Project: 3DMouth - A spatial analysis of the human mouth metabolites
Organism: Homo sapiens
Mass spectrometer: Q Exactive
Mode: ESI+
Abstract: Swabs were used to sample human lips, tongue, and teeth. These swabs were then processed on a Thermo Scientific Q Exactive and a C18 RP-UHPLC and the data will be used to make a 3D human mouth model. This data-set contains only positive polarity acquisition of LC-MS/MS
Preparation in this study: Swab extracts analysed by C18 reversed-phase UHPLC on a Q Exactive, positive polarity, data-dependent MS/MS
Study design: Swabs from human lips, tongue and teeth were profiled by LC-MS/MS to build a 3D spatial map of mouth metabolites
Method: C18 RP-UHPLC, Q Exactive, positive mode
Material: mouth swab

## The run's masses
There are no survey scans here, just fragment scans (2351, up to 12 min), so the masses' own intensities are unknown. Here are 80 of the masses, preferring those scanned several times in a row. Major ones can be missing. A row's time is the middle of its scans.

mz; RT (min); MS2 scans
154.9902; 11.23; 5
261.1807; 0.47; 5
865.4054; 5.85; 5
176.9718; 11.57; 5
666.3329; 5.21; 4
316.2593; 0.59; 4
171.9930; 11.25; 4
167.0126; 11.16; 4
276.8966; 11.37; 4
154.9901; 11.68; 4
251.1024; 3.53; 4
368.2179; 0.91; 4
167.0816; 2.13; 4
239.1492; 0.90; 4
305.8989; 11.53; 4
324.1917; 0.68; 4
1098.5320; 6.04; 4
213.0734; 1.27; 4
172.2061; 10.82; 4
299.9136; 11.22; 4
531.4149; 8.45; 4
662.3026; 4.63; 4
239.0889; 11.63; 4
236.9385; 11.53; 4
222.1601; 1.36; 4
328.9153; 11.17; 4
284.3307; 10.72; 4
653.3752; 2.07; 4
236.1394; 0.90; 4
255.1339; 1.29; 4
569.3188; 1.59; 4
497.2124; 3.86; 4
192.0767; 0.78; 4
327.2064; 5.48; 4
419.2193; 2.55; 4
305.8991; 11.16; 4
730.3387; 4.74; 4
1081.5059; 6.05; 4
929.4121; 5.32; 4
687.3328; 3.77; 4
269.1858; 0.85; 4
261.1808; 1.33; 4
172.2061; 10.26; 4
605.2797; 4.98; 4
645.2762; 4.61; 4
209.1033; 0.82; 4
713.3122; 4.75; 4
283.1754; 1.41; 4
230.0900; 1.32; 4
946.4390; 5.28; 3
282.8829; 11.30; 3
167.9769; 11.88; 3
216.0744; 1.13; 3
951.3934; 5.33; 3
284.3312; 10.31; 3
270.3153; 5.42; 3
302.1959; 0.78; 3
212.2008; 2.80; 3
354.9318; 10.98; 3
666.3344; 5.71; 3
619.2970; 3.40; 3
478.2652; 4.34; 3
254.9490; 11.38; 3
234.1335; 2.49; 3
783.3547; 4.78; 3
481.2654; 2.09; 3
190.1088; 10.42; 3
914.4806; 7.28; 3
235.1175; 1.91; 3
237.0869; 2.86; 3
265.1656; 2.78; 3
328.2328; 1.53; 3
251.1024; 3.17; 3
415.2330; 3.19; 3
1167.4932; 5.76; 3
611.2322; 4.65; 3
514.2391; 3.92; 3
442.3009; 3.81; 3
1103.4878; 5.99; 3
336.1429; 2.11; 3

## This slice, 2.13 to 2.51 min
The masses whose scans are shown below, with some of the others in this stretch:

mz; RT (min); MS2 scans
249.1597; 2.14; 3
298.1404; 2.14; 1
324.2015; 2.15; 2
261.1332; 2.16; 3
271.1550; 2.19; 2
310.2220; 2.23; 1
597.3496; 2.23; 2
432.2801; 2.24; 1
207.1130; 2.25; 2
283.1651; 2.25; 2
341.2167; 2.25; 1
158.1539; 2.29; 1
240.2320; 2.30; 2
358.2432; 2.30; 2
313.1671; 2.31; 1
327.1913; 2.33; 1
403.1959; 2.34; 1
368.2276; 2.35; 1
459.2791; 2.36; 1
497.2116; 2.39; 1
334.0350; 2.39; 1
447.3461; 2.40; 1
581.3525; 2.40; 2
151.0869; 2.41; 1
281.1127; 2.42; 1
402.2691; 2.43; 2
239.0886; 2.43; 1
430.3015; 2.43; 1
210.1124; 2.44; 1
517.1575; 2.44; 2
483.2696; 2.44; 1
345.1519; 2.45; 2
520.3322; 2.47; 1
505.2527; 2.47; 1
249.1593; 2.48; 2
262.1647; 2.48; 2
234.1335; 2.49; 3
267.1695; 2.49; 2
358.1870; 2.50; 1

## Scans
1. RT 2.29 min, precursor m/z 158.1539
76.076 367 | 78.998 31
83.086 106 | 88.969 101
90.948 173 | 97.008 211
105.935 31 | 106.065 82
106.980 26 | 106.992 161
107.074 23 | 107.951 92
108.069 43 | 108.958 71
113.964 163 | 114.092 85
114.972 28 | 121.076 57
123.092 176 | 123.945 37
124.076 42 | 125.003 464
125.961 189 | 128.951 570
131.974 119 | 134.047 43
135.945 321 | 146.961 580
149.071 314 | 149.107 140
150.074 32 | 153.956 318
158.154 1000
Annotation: Ion C9H20NO+, likely [M+H]+ of C9H19NO; structure open. Some main peaks are unassigned, so the spectrum may be mixed.

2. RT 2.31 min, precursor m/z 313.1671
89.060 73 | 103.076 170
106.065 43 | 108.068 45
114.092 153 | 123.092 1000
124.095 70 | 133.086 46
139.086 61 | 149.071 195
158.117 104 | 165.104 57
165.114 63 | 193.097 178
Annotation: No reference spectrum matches. Candidate ion formulas, none certain: C17H21N4O2+, score 0.29; C15H26N2O3P+, score 0.09. By mass alone: 123.092 C7H11N2+, 89.060 C4H9O2+.

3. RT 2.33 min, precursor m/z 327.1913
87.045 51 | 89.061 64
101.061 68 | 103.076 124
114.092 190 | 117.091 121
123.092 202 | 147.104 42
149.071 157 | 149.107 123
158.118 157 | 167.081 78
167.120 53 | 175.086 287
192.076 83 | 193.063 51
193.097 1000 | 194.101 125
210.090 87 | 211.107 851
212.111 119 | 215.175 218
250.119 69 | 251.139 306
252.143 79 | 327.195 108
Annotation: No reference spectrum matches. Candidate ion formulas, none certain: C16H27N2O5+, score 0.49. By mass alone: 123.092 C7H11N2+, 101.061 C5H9O2+, 89.061 C4H9O2+, 87.045 C4H7O2+.

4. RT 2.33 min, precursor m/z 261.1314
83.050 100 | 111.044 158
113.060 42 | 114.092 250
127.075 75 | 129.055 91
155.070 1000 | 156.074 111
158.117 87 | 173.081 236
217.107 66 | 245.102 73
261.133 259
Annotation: Probably not a sample metabolite as such: magnesium adduct ion, MgC12H19N3O2+. (p = 0.65)

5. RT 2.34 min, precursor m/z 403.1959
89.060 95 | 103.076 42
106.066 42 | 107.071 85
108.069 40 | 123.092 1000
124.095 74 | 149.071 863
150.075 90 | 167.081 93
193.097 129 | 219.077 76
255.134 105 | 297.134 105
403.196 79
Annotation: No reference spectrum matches. Formula: undetermined. By mass alone: 123.092 C7H11N2+, 107.071 C4H11O3+, 89.060 C4H9O2+.

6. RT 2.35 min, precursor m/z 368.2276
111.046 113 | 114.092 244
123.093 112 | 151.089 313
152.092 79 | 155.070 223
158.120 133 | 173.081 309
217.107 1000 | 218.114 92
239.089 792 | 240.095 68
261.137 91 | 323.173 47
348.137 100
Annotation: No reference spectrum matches. Formula: undetermined. By mass alone: 123.093 C7H11N2+, 111.046 C6H7O2+.

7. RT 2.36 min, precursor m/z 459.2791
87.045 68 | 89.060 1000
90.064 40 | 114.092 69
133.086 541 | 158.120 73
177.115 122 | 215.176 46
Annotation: [M+H]+ of C20H42O11, probably decaethylene glycol, OCCOCCOCCOCCOCCOCCOCCOCCOCCOCCO. (p = 0.90).
Candidates for C20H42O11 [M+H]+, with the chance of each:
- decaethylene glycol, OCCOCCOCCOCCOCCOCCOCCOCCOCCOCCO, p=90%
- not listed, p=10%
Annotated peaks:
- 87.045 C4H7O2+
- 89.060 C4H9O2+ (piece *CCOCCO)
- 133.086 C6H13O3+ (piece *CCOCCOCCO)

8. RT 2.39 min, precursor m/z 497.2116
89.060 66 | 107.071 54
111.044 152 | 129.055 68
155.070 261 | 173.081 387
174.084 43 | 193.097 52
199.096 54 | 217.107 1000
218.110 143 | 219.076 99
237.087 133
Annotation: Probably not a sample metabolite as such: magnesium adduct ion, MgC17H37N4O9S+. A better scan would help confirm this. (p = 0.77)

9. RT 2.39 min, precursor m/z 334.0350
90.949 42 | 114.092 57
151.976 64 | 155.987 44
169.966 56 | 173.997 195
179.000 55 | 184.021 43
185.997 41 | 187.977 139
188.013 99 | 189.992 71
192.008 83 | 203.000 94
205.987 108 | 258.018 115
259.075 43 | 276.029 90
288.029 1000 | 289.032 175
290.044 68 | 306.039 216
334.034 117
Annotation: Probably not a sample metabolite as such: iron adduct ion, FeC11H18O8+. (p = 0.80)

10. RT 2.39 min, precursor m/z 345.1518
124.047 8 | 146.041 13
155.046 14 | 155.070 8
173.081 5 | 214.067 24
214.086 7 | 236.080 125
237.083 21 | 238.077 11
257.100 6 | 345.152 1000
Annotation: Ion formula C14H26NaO8+; adduct and structure open. Another ion of the same compound would help confirm this.

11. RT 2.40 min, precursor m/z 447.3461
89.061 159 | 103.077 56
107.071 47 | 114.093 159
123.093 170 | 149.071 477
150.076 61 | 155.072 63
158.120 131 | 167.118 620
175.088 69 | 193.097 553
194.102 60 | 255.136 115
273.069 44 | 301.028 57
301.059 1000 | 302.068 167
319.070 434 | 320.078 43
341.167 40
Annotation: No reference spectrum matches. Formula: undetermined. By mass alone: 123.093 C7H11N2+, 114.093 C6H12NO+, 103.077 C5H11O2+, 89.061 C4H9O2+.

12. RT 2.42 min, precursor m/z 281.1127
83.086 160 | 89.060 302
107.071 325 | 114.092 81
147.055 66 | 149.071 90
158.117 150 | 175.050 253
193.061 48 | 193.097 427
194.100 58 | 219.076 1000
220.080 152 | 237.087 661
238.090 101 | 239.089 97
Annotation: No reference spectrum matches. Candidate ion formulas, none certain: C13H17N2O5+, score 0.39. By mass alone: 107.071 C4H11O3+, 89.060 C4H9O2+, 83.086 C6H11+.

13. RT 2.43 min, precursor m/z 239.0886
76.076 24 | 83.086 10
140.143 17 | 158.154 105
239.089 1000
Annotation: Ion formula C10H16NaO5+; adduct and structure open. Another ion of the same compound would help confirm this.

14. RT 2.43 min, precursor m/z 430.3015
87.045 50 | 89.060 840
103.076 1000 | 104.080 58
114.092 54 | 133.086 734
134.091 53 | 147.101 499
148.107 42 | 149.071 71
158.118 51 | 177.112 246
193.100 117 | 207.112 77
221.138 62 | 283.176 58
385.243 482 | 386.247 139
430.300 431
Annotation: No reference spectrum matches. Formula: undetermined. Losses from the precursor: C2H7N to 385.243. By mass alone: 89.060 C4H9O2+.

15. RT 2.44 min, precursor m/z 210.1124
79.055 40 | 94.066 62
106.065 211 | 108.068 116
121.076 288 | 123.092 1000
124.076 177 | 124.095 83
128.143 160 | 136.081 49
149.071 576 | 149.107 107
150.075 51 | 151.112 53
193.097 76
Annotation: Best ion formula, uncertain: C11H16NO3+. The call may need more than this one scan. Some main peaks are unassigned, so the spectrum may be mixed.

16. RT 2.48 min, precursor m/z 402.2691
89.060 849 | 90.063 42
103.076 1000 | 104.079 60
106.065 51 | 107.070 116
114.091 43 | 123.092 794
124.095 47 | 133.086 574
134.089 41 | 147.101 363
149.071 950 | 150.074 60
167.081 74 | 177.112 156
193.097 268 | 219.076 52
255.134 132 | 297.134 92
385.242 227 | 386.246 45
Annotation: Ion C17H40NO9+, likely [M+NH4]+ of C17H36O9; structure open. (p = 0.75).
Candidates for C17H36O9 [M+NH4]+, with the chance of each:
- COCCOCCOCCOCCOCCOCCOCCOCCO, p=30%
- not listed, p=70%
Annotated peaks:
- 89.060 C4H9O2+
- 103.076 C5H11O2+
- 107.070 C4H11O3+
- 133.086 C6H13O3+
- 147.101 C7H15O3+
- 177.112 C8H17O4+
- 385.242 C17H37O9+ (loss of NH3)

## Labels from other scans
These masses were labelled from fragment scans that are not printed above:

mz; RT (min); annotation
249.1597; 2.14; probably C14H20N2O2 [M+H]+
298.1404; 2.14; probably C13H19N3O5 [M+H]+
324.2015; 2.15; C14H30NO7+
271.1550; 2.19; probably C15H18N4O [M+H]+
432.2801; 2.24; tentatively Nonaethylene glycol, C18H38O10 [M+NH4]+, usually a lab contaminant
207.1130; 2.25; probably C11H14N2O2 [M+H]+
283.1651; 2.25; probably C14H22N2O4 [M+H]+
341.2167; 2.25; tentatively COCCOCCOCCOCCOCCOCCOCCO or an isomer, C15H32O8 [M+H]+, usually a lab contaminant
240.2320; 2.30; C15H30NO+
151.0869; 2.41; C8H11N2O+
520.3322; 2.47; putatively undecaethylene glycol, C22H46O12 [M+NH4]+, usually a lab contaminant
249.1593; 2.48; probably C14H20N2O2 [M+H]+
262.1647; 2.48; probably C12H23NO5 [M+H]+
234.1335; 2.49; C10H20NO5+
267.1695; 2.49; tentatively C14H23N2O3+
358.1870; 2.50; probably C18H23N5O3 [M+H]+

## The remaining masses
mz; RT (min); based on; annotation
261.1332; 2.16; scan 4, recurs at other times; probably a magnesium adduct ion (perhaps background, or a peak's tail)
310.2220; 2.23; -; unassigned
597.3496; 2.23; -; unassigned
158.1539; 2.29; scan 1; probably C9H19NO [M+H]+ (the spectrum may be mixed)
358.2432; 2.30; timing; probably [M+NH4]+ of the molecule that gives 341.2167 (tentatively COCCOCCOCCOCCOCCOCCOCCO or an isomer), usually a lab contaminant
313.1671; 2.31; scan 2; unassigned
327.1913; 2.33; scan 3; unassigned
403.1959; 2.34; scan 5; unassigned
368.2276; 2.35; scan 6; unassigned
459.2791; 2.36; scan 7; likely decaethylene glycol, C20H42O11 [M+H]+, usually a lab contaminant
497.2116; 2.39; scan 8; probably a magnesium adduct ion
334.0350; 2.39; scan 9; probably an iron adduct ion
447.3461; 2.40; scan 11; unassigned
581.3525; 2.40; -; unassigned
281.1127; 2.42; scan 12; unassigned
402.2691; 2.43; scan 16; probably C17H36O9 [M+NH4]+, in a PEG-type series, so probably a contaminant
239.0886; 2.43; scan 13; probably C10H16NaO5+
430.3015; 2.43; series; likely a PEG-type polymer or detergent, one of a series 44.026 Da apart in neutral mass
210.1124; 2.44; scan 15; tentatively C11H16NO3+ (the spectrum may be mixed)
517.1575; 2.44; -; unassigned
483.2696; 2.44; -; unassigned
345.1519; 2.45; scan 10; probably C14H26NaO8+
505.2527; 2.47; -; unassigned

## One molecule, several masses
- At 2.25 min, 2 masses probably come from one molecule, tentatively COCCOCCOCCOCCOCCOCCOCCO or an isomer (C15H32O8), usually a lab contaminant: 341.2167 [M+H]+ and 358.2432 [M+NH4]+.